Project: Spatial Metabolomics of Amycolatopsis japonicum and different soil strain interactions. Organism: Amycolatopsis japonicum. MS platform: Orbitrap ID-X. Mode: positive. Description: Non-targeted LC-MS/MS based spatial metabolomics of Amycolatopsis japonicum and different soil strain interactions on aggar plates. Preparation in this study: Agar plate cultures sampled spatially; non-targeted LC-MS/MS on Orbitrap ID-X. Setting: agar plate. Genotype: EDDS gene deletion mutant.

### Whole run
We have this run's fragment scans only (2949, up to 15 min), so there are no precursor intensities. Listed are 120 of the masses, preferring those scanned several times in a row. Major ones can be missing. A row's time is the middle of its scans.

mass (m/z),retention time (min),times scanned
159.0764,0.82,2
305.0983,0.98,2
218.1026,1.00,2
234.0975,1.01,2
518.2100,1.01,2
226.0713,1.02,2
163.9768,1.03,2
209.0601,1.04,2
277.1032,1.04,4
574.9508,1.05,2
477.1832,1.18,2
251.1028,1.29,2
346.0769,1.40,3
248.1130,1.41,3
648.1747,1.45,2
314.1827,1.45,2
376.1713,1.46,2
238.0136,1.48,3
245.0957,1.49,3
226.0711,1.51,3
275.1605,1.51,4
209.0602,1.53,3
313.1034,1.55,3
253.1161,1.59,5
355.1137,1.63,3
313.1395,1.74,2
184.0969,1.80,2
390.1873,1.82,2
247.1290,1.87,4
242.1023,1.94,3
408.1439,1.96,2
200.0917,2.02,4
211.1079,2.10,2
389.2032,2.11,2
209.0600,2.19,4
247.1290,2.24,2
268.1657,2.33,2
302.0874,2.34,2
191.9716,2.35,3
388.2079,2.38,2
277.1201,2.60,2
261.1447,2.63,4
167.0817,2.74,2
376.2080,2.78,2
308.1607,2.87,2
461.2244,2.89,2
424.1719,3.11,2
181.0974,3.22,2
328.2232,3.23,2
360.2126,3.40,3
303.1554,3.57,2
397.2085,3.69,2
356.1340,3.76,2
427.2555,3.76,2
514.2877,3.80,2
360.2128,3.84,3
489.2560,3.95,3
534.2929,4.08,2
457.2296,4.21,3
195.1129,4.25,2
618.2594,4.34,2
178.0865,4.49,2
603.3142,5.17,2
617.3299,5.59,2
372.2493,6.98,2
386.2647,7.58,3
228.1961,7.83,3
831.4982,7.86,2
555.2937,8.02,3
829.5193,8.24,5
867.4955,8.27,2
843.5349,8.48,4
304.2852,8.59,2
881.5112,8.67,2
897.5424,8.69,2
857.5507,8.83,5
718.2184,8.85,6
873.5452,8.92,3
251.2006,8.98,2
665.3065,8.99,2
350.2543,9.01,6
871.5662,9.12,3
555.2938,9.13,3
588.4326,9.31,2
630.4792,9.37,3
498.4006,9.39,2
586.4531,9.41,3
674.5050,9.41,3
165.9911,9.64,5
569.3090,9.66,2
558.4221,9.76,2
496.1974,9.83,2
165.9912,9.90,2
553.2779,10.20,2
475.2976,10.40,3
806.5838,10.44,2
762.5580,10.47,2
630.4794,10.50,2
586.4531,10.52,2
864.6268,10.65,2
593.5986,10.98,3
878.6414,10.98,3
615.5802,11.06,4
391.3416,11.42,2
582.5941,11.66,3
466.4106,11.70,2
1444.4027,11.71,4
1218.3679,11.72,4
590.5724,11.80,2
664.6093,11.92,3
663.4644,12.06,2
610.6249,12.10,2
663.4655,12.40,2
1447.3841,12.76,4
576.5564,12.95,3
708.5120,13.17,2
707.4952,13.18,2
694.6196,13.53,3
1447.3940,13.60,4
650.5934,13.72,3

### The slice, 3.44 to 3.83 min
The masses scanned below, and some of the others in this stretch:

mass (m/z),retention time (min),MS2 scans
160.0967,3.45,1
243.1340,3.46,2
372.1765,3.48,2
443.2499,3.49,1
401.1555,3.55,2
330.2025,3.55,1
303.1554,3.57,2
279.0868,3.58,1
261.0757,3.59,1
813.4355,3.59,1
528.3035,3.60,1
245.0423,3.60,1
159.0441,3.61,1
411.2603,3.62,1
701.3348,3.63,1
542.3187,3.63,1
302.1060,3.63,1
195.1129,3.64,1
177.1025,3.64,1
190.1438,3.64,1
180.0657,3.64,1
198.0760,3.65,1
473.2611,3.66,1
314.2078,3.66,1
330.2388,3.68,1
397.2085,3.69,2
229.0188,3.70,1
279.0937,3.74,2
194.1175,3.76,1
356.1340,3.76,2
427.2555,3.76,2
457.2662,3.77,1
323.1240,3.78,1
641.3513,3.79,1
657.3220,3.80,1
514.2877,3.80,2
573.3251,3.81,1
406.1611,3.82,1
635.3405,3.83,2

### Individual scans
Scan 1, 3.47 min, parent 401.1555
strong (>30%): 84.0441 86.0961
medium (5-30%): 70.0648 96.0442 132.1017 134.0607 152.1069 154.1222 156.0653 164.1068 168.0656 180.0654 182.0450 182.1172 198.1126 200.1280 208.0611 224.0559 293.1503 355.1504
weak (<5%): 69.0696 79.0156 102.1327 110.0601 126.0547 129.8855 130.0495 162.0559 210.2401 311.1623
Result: Tentative composition C17H25N2O9+. Estimated probability 0.64.
Peaks: 355.1504 = C16H23N2O7+ (loss of CH2O2); 224.0559 = C10H10NO5+; 208.0611 = C10H10NO4+; 200.1280 = C10H18NO3+; 198.1126 = C10H16NO3+; 182.1172 = C10H16NO2+; 182.0450 = C8H8NO4+; 180.0654 = C9H10NO3+; 168.0656 = C8H10NO3+; 164.1068 = C10H14NO+; 156.0653 = C7H10NO3+; 154.1222 = C9H16NO+; 152.1069 = C9H14NO+; 134.0607 = C8H8NO+; 132.1017 = C6H14NO2+; 96.0442 = C5H6NO+; 86.0961 = C5H12N+; 84.0441 = C4H6NO+; 70.0648 = C4H8N+

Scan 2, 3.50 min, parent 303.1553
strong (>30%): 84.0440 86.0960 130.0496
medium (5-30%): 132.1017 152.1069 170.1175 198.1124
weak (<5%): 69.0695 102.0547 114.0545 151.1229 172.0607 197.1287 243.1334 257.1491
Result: C13H23N2O6+; most likely C13H22N2O6 as [M+H]+. No structure assigned. Estimated probability 1.00. Likely class: Carboxylic acids and derivatives.
Candidates for C13H22N2O6 [M+H]+, with the chance of each: CC(=O)NC(CCC(=O)NC(CC(C)C)C(=O)O)C(=O)O (in silico), p=19%; something else, p=81%
Peaks: 198.1124 = C10H16NO3+; 170.1175 = C9H16NO2+; 152.1069 = C9H14NO+; 132.1017 = C6H14NO2+; 130.0496 = C5H8NO3+; 86.0960 = C5H12N+; 84.0440 = C4H6NO+; 69.0695 = C5H9+

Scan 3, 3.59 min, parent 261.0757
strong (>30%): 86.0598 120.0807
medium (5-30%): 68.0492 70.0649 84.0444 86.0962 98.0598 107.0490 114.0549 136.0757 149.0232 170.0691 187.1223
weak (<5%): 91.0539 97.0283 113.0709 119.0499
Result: By mass alone: 114.0549 C5H8NO2+, 107.0490 C7H7O+, 98.0598 C5H8NO+, 86.0962 C5H12N+, 86.0598 C4H8NO+, 84.0444 C4H6NO+, 70.0649 C4H8N+, 68.0492 C4H6N+. Commonly read as 70.0649 (proline immonium), though other structures fit.

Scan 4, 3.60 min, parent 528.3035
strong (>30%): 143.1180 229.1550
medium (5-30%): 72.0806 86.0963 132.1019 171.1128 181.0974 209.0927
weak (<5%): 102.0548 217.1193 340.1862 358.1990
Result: By mass alone: 171.1128 C8H15N2O2+, 143.1180 C7H15N2O+, 132.1019 C6H14NO2+, 86.0963 C5H12N+, 72.0806 C4H10N+.

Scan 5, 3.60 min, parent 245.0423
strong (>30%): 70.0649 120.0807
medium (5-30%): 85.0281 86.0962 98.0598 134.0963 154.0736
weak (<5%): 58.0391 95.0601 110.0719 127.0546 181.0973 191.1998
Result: By mass alone: 98.0598 C5H8NO+, 85.0281 C4H5O2+, 70.0649 C4H8N+. Commonly read as 70.0649 (proline immonium), though other structures fit. Tentative formulas, best first: C9H13N2O2S2+ 0.31.

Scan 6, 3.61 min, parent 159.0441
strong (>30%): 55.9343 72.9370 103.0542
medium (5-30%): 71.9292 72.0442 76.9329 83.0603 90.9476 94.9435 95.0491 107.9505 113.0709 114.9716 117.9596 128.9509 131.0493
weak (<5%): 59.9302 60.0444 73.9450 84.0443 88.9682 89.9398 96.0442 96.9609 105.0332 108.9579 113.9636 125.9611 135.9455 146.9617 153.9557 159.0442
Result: C10H7O2+; most likely C10H6O2 as [M+H]+. No structure assigned. Much of the strong signal is not assigned to this ion.

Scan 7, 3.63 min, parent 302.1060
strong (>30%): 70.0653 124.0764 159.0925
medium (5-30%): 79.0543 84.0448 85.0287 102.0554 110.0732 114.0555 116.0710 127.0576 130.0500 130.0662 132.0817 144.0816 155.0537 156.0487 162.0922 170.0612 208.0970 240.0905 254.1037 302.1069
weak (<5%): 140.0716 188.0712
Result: C13H20NO5S+; most likely C13H19NO5S as [M+H]+. No structure assigned. Estimated probability 0.74.
Peaks: 302.1069 = C13H20NO5S+ precursor; 208.0970 = C11H14NO3+ (loss of C2H6O2S); 188.0712 = C11H10NO2+; 130.0500 = C5H8NO3+; 127.0576 = C7H11S+; 124.0764 = C7H10NO+; 116.0710 = C5H10NO2+; 114.0555 = C5H8NO2+; 102.0554 = C4H8NO2+; 85.0287 = C4H5O2+; 84.0448 = C4H6NO+; 79.0543 = C6H7+; 70.0653 = C4H8N+

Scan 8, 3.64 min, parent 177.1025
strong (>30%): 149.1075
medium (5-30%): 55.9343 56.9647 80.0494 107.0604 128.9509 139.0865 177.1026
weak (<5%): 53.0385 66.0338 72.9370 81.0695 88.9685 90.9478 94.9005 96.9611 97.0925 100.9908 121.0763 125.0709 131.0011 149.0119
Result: Tentative composition C10H13N2O+. Estimated probability 0.73.
Peaks: 177.1026 = C10H13N2O+ precursor; 149.1075 = C9H13N2+ (loss of CO); 139.0865 = C7H11N2O+ (loss of C3H2); 121.0763 = C7H9N2+ (loss of C3H4O); 107.0604 = C6H7N2+ (loss of C4H6O); 80.0494 = C5H6N+ (loss of C5H7NO)

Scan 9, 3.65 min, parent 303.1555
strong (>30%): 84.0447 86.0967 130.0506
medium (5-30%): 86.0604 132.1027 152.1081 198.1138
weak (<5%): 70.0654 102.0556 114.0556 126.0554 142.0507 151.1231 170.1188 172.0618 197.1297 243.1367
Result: C13H23N2O6+; most likely C13H22N2O6 as [M+H]+. No structure assigned. This scan alone may not settle the call. Estimated probability 0.92.
Peaks: 132.1027 = C6H14NO2+; 130.0506 = C5H8NO3+; 114.0556 = C5H8NO2+; 86.0967 = C5H12N+; 86.0604 = C4H8NO+; 84.0447 = C4H6NO+; 70.0654 = C4H8N+

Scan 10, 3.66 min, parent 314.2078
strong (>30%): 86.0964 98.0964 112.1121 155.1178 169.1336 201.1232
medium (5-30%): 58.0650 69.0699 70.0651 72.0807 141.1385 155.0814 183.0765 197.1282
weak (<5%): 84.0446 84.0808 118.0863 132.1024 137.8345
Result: C15H28N3O4+; most likely C15H27N3O4 as [M+H]+. No structure assigned. Estimated probability 0.77. Likely class: Carboxylic acids and derivatives.
Peaks: 201.1232 = C9H17N2O3+; 197.1282 = C10H17N2O2+; 183.0765 = C8H11N2O3+; 169.1336 = C9H17N2O+; 155.1178 = C8H15N2O+; 155.0814 = C7H11N2O2+; 141.1385 = C8H17N2+; 118.0863 = C5H12NO2+; 112.1121 = C7H14N+; 98.0964 = C6H12N+; 86.0964 = C5H12N+; 72.0807 = C4H10N+; 70.0651 = C4H8N+; 69.0699 = C5H9+; 58.0650 = C3H8N+

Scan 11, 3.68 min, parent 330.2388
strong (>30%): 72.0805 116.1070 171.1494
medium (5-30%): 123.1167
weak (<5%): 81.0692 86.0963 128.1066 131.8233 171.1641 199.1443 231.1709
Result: C16H32N3O4+; most likely C16H31N3O4 as [M+H]+. No structure assigned. Estimated probability 0.95.
Candidates for C16H31N3O4 [M+H]+, with the chance of each: Val-Val-Leu, CC(C)CC(NC(=O)C(NC(=O)C(N)C(C)C)C(C)C)C(=O)O, p=29%; Val-Val-Ile, CCC(C)C(NC(=O)C(NC(=O)C(N)C(C)C)C(C)C)C(=O)O, p=18%; something else, p=53%
Peaks: 199.1443 = C10H19N2O2+; 171.1494 = C9H19N2O+; 123.1167 = C9H15+; 116.1070 = C6H14NO+; 86.0963 = C5H12N+; 72.0805 = C4H10N+

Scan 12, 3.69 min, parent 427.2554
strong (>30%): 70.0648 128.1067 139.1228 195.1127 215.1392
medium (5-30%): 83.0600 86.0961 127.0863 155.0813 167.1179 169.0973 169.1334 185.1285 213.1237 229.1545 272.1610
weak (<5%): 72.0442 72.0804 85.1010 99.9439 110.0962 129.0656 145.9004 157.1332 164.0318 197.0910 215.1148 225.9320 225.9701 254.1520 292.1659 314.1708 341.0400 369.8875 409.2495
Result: C20H35N4O6+; most likely C20H34N4O6 as [M+H]+. No structure assigned. Estimated probability 0.88. Likely class: Polypeptides.
Candidates for C20H34N4O6 [M+H]+, with the chance of each: CC(=O)NC(CC(C)C)C(=O)NCC(=O)N1CCCC1C(=O)NC(C(=O)O)C(C)C (in silico), p=12%; something else, p=88%
Peaks: 272.1610 = C12H22N3O4+; 229.1545 = C11H21N2O3+; 215.1392 = C10H19N2O3+; 213.1237 = C10H17N2O3+; 195.1127 = C10H15N2O2+; 185.1285 = C9H17N2O2+; 169.1334 = C9H17N2O+; 169.0973 = C8H13N2O2+; 167.1179 = C9H15N2O+; 157.1332 = C8H17N2O+; 155.0813 = C7H11N2O2+; 139.1228 = C8H15N2+; 128.1067 = C7H14NO+; 127.0863 = C6H11N2O+; 86.0961 = C5H12N+; 83.0600 = C4H7N2+; 70.0648 = C4H8N+

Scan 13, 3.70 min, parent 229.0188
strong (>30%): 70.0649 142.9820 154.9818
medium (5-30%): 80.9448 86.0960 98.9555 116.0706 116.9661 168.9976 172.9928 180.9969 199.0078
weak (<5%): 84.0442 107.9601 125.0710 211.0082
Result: Losses from the precursor: C2H4O2 to 168.9976.

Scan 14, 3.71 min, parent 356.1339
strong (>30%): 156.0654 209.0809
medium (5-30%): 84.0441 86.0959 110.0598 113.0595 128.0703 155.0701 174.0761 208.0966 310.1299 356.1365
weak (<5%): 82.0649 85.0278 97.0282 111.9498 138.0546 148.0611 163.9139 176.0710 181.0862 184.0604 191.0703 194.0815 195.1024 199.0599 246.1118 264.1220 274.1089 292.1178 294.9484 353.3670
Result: Composition C16H22NO8+; not identified further. Estimated probability 0.99. Likely class: Carboxylic acids and derivatives.
Peaks: 356.1365 = C16H22NO8+ precursor; 246.1118 = C14H16NO3+; 209.0809 = C11H13O4+; 208.0966 = C11H14NO3+; 174.0761 = C7H12NO4+; 156.0654 = C7H10NO3+; 155.0701 = C8H11O3+; 128.0703 = C6H10NO2+; 113.0595 = C6H9O2+; 110.0598 = C6H8NO+; 86.0959 = C5H12N+; 84.0441 = C4H6NO+

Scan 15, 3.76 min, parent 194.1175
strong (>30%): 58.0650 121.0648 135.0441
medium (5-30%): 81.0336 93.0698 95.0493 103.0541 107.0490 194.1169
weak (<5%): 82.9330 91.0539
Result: Composition C11H16NO2+; not identified further. Estimated probability 1.00.
Peaks: 194.1169 = C11H16NO2+ precursor; 135.0441 = C8H7O2+ (loss of C3H9N); 121.0648 = C8H9O+ (loss of C3H7NO); 107.0490 = C7H7O+ (loss of C4H9NO); 103.0541 = C8H7+ (loss of C3H9NO2); 95.0493 = C6H7O+ (loss of C5H9NO); 93.0698 = C7H9+; 91.0539 = C7H7+; 81.0336 = C5H5O+; 58.0650 = C3H8N+

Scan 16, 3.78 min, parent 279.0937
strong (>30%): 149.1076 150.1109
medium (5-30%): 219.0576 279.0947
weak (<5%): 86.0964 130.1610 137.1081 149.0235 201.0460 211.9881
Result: Composition C18H16OP+; not identified further. Much of the strong signal is not assigned to this ion.

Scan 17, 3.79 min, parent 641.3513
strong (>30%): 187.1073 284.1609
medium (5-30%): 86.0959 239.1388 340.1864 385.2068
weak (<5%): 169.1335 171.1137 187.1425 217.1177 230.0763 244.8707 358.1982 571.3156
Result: By mass alone: 86.0959 C5H12N+. Commonly read as 86.0959 (leucine or isoleucine immonium), though other structures fit.

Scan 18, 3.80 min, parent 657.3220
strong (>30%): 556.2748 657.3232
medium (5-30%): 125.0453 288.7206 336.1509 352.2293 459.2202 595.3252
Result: C30H46N6NaO9+; most likely C30H46N6O9 as [M+Na]+. No structure assigned. Estimated probability 0.79.
Peaks: 657.3232 = C30H46N6NaO9+ precursor; 336.1509 = C11H22N5O7+

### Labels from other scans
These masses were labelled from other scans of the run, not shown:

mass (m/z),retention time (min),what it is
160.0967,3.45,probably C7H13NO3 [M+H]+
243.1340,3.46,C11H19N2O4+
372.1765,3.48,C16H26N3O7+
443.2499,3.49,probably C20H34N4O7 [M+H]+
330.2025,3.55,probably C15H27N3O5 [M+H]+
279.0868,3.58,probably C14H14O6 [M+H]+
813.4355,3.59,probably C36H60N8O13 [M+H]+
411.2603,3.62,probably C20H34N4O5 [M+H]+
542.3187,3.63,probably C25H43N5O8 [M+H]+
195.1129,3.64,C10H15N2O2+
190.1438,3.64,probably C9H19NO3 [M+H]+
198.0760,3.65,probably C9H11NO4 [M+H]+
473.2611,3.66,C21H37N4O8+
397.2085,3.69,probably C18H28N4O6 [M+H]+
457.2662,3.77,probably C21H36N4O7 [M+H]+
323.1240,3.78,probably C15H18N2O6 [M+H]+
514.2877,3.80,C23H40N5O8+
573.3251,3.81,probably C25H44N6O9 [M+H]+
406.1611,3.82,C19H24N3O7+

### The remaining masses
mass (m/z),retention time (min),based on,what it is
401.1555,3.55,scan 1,tentatively C17H25N2O9+
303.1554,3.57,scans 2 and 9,probably C13H22N2O6 [M+H]+
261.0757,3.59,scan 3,unknown
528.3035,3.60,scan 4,unknown
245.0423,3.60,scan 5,unknown
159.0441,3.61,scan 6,probably C10H6O2 [M+H]+ (the spectrum may be mixed)
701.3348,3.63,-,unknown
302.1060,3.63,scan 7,probably C13H19NO5S [M+H]+
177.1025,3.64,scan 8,tentatively C10H13N2O+
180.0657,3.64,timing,probably [M+H-H2O]+ of the molecule that gives 198.0760 (C9H11NO4)
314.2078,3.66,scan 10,probably C15H27N3O4 [M+H]+
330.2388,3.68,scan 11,probably C16H31N3O4 [M+H]+
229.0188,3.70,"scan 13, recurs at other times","unknown (perhaps background, or a peak's tail)"
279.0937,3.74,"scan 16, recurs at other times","probably C18H16OP+ (the spectrum may be mixed) (perhaps background, or a peak's tail)"
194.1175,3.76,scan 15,C11H16NO2+
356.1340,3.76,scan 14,C16H22NO8+
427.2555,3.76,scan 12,probably C20H34N4O6 [M+H]+
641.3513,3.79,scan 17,unknown
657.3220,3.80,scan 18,probably C30H46N6O9 [M+Na]+
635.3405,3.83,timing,probably [M+H]+ of the molecule that gives 657.3220 (C30H46N6O9)

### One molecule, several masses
- At 3.65 min, 2 masses probably come from one molecule, C9H11NO4: 198.0760 [M+H]+ and 180.0657 [M+H-H2O]+.
- At 3.80 min, 2 masses probably come from one molecule, C30H46N6O9: 657.3220 [M+Na]+ and 635.3405 [M+H]+.